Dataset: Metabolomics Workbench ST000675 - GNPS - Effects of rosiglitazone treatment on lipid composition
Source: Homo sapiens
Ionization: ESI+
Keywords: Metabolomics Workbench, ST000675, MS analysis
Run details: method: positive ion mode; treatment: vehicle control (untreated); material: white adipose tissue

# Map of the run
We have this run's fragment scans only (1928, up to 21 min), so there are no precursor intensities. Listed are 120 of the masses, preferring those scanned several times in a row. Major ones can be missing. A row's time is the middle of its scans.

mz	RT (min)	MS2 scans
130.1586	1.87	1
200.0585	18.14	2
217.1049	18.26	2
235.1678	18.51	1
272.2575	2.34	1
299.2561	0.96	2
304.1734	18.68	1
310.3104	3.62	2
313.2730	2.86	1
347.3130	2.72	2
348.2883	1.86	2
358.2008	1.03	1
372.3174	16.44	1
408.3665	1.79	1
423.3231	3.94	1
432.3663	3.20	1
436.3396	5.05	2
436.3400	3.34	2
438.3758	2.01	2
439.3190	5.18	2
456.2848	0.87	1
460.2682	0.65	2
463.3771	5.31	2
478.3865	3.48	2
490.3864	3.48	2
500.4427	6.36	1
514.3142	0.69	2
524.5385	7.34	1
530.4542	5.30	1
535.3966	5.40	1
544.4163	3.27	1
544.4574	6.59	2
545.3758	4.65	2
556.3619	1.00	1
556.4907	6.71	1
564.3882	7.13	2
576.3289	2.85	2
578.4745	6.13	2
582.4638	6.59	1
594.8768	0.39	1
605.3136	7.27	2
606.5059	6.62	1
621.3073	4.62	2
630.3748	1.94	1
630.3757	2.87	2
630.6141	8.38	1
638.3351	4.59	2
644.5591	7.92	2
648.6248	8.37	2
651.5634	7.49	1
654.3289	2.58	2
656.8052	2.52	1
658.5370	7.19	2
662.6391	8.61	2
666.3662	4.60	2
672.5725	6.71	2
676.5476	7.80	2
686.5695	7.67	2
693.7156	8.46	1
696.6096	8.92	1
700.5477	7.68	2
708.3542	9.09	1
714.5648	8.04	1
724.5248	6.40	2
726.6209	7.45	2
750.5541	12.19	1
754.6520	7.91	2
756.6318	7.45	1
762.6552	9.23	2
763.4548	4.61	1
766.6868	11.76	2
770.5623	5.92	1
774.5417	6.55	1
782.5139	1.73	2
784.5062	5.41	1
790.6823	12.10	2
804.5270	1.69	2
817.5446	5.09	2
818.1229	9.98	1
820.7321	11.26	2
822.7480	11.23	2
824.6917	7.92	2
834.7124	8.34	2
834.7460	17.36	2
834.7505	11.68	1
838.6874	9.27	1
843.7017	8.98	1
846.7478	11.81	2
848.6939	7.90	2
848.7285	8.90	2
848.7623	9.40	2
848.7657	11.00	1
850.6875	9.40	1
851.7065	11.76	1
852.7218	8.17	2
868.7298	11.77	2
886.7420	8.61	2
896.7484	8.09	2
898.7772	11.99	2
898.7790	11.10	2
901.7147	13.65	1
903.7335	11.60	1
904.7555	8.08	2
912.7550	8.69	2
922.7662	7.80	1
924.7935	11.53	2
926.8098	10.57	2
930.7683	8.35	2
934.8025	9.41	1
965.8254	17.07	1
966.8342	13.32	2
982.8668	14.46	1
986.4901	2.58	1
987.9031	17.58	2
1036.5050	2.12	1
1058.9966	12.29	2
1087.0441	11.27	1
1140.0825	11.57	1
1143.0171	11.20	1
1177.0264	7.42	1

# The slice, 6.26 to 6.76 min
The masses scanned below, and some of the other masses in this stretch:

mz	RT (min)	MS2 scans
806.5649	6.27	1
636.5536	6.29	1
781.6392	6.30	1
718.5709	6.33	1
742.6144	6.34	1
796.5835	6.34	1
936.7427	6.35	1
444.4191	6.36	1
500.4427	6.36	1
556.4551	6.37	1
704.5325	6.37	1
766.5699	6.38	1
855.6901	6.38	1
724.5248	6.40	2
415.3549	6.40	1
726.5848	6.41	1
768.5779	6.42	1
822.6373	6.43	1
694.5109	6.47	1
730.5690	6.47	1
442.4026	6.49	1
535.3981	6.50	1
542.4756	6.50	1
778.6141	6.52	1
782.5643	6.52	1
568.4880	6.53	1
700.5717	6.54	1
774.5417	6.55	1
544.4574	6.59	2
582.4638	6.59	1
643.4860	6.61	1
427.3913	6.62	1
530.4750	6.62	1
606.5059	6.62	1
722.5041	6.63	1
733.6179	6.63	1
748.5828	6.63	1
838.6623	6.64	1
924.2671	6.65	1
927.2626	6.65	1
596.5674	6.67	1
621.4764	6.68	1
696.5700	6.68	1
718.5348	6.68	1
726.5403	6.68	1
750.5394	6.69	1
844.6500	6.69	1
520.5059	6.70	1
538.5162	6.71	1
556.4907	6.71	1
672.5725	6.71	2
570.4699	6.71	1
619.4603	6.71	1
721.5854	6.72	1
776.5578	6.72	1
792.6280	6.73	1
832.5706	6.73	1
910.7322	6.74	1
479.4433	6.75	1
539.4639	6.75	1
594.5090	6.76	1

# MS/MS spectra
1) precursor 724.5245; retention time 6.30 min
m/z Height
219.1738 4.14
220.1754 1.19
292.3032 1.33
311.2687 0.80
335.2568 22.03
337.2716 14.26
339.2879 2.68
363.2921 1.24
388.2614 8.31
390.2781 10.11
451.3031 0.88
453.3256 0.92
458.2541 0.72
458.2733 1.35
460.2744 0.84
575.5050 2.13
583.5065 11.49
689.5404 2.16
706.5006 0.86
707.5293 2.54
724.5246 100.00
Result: Likely formula C41H74NO7P ([M+H]+, ion C41H75NO7P+). Estimated probability 0.96.
Assigned peaks: 219.1738 C15H23O+; 335.2568 C21H35O3+; 339.2879 C21H39O3+; 575.5050 C37H67O4+ (C4H8NO3P lost); 583.5065 C39H67O3+ (C2H8NO4P lost); 707.5293 C41H74NO6P+•; 724.5246 precursor

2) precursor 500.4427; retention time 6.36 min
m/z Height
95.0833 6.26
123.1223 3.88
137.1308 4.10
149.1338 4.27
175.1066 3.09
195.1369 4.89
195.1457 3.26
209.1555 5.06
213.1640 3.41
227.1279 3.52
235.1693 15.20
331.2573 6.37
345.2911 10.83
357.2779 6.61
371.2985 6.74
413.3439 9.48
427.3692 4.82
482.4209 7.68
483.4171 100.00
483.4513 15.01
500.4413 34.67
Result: Ion formula probably C33H58NO2+. Estimated probability 0.80.
Assigned peaks: 195.1369 C12H19O2+; 235.1693 C15H23O2+; 357.2779 C24H37O2+ (C9H21N lost); 413.3439 C28H45O2+ (C5H13N lost); 483.4171 C33H55O2+ (NH3 lost); 500.4413 precursor

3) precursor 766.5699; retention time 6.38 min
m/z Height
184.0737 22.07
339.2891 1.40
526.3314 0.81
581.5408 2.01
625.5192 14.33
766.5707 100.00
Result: Level 3: PC O-36:5 | C44H80NO7P | [M+H]+.
Assigned peaks: 184.0737 C5H15NO4P+; 339.2891 C21H39O3+; 766.5707 precursor

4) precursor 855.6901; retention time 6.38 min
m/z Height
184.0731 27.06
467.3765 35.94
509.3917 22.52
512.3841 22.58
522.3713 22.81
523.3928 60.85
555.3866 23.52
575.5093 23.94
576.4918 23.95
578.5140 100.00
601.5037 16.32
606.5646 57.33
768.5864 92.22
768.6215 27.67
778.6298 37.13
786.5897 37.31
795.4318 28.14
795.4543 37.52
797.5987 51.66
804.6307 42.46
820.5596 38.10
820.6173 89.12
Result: Ion formula probably C49H96N2O7P+.
Assigned peaks: 184.0731 C5H15NO4P+; 523.3928 C31H56O4P+; 578.5140 C36H68NO4+; 768.5864 C44H83NO7P+ (C5H13N lost); 768.6215 C49H85O4P+•

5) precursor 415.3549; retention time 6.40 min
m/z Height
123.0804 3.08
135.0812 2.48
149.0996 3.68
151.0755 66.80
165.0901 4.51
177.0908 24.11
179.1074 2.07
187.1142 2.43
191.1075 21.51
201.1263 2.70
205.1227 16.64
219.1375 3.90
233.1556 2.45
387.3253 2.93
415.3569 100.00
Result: The ion is C28H47O2+. Estimated probability 0.99.
Ranked candidates for C28H46O2 [M+H]+: 15% CC(C)=CCCC(C)CCCC(C)CCCC1(C)CCc2cc(O)c(C)c(C)c2O1; 7% CC(C)=CCCC(C)CCCC(C)CCCC1(C)CCc2c(C)c(O)cc(C)c2O1; 78% something else
Assigned peaks: 123.0804 C8H11O+; 151.0755 C9H11O2+; 165.0901 C10H13O2+; 177.0908 C11H13O2+; 191.1075 C12H15O2+; 201.1263 C14H17O+; 205.1227 C13H17O2+; 219.1375 C14H19O2+ (C14H28 lost); 387.3253 C26H43O2+ (C2H4 lost); 415.3569 precursor

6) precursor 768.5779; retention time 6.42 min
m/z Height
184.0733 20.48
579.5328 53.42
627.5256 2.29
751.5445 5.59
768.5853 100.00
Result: Ion formula probably C44H81NO7P+. What was isolated is the M+2 isotope of that ion. Estimated probability 0.70.

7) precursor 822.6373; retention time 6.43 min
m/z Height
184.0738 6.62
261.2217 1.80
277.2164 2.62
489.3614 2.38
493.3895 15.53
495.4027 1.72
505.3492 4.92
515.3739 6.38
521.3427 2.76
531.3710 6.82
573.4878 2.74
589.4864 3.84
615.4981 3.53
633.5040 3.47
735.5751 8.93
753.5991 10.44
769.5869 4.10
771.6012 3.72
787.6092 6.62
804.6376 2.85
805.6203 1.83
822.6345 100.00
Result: Mass differences fit NH3 to 805.6203, H2O + NH3 to 787.6092.

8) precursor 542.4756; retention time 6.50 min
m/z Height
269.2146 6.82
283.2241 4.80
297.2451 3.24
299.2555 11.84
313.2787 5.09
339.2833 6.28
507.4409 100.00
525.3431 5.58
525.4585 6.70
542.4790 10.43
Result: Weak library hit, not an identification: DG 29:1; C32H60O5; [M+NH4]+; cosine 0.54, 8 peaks. Ranked ion formulas (unconfirmed): C32H64NO5+, score 0.45. Mass differences fit H2O + NH3 to 507.4409.

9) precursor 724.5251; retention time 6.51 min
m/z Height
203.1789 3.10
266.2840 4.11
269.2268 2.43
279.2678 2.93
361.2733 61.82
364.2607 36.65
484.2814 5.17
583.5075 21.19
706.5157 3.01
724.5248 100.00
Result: Tentatively the lipid PE O-36:5 (C41H74NO7P, [M+H]+). Estimated probability 0.59.
Assigned peaks: 203.1789 C15H23+; 266.2840 C18H36N+; 279.2678 C19H35O+; 361.2733 C23H37O3+; 364.2607 C18H39NO4P+; 484.2814 C25H43NO6P+; 583.5075 C39H67O3+ (C2H8NO4P lost); 706.5157 C41H73NO6P+ (H2O lost); 724.5248 precursor

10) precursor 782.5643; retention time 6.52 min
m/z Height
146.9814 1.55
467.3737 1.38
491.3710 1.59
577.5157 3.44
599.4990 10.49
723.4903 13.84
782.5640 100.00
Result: [M+Na]+ of PC 34:1, C42H82NO8P. Estimated probability 0.92.
Assigned peaks: 146.9814 C2H5NaO4P+; 723.4903 C39H73NaO8P+ (C3H9N lost); 782.5640 precursor

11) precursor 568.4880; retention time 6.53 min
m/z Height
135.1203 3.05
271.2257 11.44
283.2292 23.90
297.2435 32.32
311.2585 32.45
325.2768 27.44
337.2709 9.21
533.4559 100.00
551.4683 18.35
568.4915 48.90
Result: The ion is C34H66NO5+. Estimated probability 1.00.
Assigned peaks: 271.2257 C16H31O3+; 283.2292 C20H29N+•; 297.2435 C18H33O3+; 311.2585 C19H35O3+; 533.4559 C34H61O4+ (H2O + NH3 lost); 551.4683 C34H63O5+ (NH3 lost); 568.4915 precursor

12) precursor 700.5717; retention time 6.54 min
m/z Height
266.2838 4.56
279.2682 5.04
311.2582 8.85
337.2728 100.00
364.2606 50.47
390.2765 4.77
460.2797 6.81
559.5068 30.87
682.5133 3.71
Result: Ranked ion formulas (unconfirmed): C40H78NO8+, score 0.19.

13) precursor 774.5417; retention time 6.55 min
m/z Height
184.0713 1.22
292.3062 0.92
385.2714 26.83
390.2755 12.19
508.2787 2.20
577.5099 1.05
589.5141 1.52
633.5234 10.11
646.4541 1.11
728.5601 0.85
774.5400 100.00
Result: Likely formula C45H76NO7P ([M+H]+, ion C45H77NO7P+). Estimated probability 0.99.
Assigned peaks: 385.2714 C18H42O6P+; 390.2755 C20H41NO4P+; 774.5400 precursor

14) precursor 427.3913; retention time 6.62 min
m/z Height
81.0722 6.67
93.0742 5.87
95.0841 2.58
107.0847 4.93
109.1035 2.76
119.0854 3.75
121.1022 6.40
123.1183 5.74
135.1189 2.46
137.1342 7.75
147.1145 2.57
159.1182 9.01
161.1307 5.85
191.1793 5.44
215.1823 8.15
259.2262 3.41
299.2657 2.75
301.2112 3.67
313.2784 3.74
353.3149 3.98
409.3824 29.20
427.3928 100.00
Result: The ion is C30H51O+.

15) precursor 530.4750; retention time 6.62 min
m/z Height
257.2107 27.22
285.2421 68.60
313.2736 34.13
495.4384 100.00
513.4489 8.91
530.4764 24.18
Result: Lipid: DG 28:0 (C31H60O5, [M+NH4]+).
Assigned peaks: 257.2107 C15H29O3+; 285.2421 C17H33O3+; 313.2736 C19H37O3+; 495.4384 C31H59O4+ (H2O + NH3 lost); 513.4489 C31H61O5+ (NH3 lost); 530.4764 precursor

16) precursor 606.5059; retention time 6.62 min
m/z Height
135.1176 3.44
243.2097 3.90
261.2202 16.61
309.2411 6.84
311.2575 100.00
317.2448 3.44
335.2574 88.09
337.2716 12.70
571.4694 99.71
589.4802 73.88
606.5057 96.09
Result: The fragments point to diacylglycerol: DG 16:1_18:3, C37H64O5, [M+NH4]+.
Assigned peaks: 261.2202 C18H29O+; 309.2411 C19H33O3+; 311.2575 C19H35O3+; 335.2574 C21H35O3+; 571.4694 C37H63O4+ (H2O + NH3 lost); 589.4802 C37H65O5+ (NH3 lost); 606.5057 precursor

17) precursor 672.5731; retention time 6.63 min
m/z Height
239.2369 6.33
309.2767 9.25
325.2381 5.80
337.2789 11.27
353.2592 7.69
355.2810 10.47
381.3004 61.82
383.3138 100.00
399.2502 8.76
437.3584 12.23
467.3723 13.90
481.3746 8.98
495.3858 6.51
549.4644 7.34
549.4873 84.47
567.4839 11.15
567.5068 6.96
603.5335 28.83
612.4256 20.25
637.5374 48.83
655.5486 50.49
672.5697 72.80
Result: Mass differences fit NH3 to 655.5486, H2O + NH3 to 637.5374.

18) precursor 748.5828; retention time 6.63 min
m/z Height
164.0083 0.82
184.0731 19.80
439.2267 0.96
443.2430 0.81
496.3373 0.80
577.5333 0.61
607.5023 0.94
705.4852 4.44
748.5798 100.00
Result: PC 33:0, C41H82NO8P, [M+H]+; phosphatidylcholine by its class-specific fragments.
Assigned peaks: 184.0731 C5H15NO4P+; 496.3373 C24H51NO7P+; 748.5798 precursor

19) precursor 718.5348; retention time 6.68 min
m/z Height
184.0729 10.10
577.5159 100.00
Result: The ion is C39H77NO8P+. Estimated probability 0.99. Class: Glycerophospholipids.
Assigned peaks: 184.0729 C5H15NO4P+; 577.5159 C37H69O4+ (C2H8NO4P lost)

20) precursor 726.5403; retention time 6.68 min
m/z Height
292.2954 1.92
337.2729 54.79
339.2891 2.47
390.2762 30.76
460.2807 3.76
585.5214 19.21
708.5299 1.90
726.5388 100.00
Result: [M+H]+ of PE O-36:4, C41H76NO7P. Estimated probability 0.99.
Assigned peaks: 337.2729 C21H37O3+; 339.2891 C21H39O3+; 390.2762 C20H41NO4P+; 460.2807 C23H43NO6P+; 585.5214 C39H69O3+ (C2H8NO4P lost); 726.5388 precursor

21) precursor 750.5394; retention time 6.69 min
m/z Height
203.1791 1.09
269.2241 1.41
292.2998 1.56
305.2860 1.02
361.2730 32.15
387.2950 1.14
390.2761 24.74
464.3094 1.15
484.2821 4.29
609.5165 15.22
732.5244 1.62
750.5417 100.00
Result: Likely formula C43H76NO7P ([M+H]+, ion C43H77NO7P+). Estimated probability 0.99. Class: Glycerophospholipids.
Assigned peaks: 292.2998 C20H38N+; 361.2730 C23H37O3+; 390.2761 C20H41NO4P+; 484.2821 C25H43NO6P+; 750.5417 precursor

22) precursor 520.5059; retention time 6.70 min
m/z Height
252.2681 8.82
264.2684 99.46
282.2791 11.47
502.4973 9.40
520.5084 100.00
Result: The ion is C34H66NO2+. Estimated probability 1.00. Class: Sphingolipids.
Assigned peaks: 252.2681 C17H34N+; 264.2684 C18H34N+; 282.2791 C18H36NO+; 502.4973 C34H64NO+ (H2O lost); 520.5084 precursor

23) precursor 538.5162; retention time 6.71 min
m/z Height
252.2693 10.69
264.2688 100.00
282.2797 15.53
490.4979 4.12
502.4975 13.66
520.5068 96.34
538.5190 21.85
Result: Level 3: Cer 18:1;O2/16:0 | C34H67NO3 | [M+H]+. Double-bond positions are not determined.
Assigned peaks: 252.2693 C17H34N+; 264.2688 C18H34N+; 282.2797 C18H36NO+; 490.4979 C33H64NO+ (CH4O2 lost); 502.4975 C34H64NO+ (2 H2O lost); 520.5068 C34H66NO2+ (H2O lost); 538.5190 precursor

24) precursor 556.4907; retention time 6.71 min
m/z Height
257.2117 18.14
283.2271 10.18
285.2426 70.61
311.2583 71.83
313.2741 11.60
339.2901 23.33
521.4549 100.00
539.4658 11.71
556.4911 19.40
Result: DG 14:0_16:1, C33H62O5, [M+NH4]+; diacylglycerol by its class-specific fragments.
Assigned peaks: 257.2117 C15H29O3+; 283.2271 C17H31O3+; 285.2426 C17H33O3+; 311.2583 C19H35O3+; 313.2741 C19H37O3+; 339.2901 C21H39O3+; 521.4549 C33H61O4+ (H2O + NH3 lost); 539.4658 C33H63O5+ (NH3 lost); 556.4911 precursor

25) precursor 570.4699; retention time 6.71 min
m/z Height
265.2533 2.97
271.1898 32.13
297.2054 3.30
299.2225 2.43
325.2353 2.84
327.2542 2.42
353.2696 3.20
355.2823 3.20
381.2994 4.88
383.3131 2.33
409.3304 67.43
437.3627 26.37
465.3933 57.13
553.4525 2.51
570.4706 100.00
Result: Level 3: TG 30:1 | C33H60O6 | [M+NH4]+. Only the total of carbons and double bonds is known.
Assigned peaks: 265.2533 C18H33O+; 271.1898 C15H27O4+; 297.2054 C17H29O4+; 353.2696 C21H37O4+; 355.2823 C21H39O4+; 381.2994 C23H41O4+ (C10H23NO2 lost); 409.3304 C25H45O4+ (C8H19NO2 lost); 437.3627 C27H49O4+ (C6H15NO2 lost); 465.3933 C29H53O4+ (C4H11NO2 lost); 570.4706 precursor

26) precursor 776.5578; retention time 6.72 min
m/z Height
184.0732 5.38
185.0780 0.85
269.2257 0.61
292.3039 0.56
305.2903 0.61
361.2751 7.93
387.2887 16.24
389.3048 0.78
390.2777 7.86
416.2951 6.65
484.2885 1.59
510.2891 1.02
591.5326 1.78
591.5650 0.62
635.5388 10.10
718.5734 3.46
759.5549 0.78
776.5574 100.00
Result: The ion is C45H79NO7P+. Estimated probability 0.99.
Assigned peaks: 184.0732 C5H15NO4P+; 361.2751 C23H37O3+; 387.2887 C25H39O3+; 389.3048 C25H41O3+; 591.5326 C38H71O4+ (C7H8NO3P lost); 776.5574 precursor

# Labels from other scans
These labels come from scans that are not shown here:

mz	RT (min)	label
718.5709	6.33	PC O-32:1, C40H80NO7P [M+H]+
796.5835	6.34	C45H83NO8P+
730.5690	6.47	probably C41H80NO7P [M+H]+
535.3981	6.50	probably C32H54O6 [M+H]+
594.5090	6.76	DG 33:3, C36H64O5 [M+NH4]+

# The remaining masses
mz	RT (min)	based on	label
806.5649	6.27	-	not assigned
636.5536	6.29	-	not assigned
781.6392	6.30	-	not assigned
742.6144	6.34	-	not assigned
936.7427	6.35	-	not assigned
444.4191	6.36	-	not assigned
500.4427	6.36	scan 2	tentatively C33H58NO2+
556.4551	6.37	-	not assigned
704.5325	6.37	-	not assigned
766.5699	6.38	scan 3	PC O-36:5, C44H80NO7P [M+H]+
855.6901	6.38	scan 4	tentatively C49H96N2O7P+
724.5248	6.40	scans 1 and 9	tentatively PE O-36:5, C41H74NO7P [M+H]+
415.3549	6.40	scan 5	C28H47O2+
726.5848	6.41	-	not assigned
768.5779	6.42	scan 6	perhaps an isotope peak of C44H81NO7P+
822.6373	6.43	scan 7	not assigned
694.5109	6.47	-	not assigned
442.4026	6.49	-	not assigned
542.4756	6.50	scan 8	not assigned
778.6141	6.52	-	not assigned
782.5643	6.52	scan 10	PC 34:1, C42H82NO8P [M+Na]+
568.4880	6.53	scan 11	C34H66NO5+
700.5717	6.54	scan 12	not assigned
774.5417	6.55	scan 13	probably C45H76NO7P [M+H]+
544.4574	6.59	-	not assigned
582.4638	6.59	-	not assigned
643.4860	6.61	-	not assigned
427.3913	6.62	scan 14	probably C30H51O+
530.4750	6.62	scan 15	DG 28:0, C31H60O5 [M+NH4]+
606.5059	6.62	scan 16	DG 16:1_18:3, C37H64O5 [M+NH4]+
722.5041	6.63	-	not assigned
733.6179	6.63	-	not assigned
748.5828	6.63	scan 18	PC 33:0, C41H82NO8P [M+H]+
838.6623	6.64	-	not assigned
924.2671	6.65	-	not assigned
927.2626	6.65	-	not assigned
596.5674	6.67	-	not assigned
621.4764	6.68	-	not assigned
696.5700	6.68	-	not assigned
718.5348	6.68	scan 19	C39H77NO8P+
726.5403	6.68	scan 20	PE O-36:4, C41H76NO7P [M+H]+
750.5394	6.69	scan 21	probably C43H76NO7P [M+H]+
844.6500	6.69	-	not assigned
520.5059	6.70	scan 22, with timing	probably [M+H-H2O]+ of the molecule that gives 538.5162 (Cer 18:1;O2/16:0)
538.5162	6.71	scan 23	Cer 18:1;O2/16:0, C34H67NO3 [M+H]+
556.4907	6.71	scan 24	DG 14:0_16:1, C33H62O5 [M+NH4]+
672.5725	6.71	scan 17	not assigned
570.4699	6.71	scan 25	TG 30:1, C33H60O6 [M+NH4]+
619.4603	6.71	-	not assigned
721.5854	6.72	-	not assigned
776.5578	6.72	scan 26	C45H79NO7P+
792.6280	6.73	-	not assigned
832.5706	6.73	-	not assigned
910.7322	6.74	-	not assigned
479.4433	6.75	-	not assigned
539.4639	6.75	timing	probably [M+H]+ of the molecule that gives 556.4907 (DG 14:0_16:1)

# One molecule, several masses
- At 6.71 min, 2 masses probably come from one molecule, Cer 18:1;O2/16:0 (C34H67NO3): 538.5162 [M+H]+ and 520.5059 [M+H-H2O]+.
- At 6.71 min, 2 masses probably come from one molecule, DG 14:0_16:1 (C33H62O5): 556.4907 [M+NH4]+ and 539.4639 [M+H]+.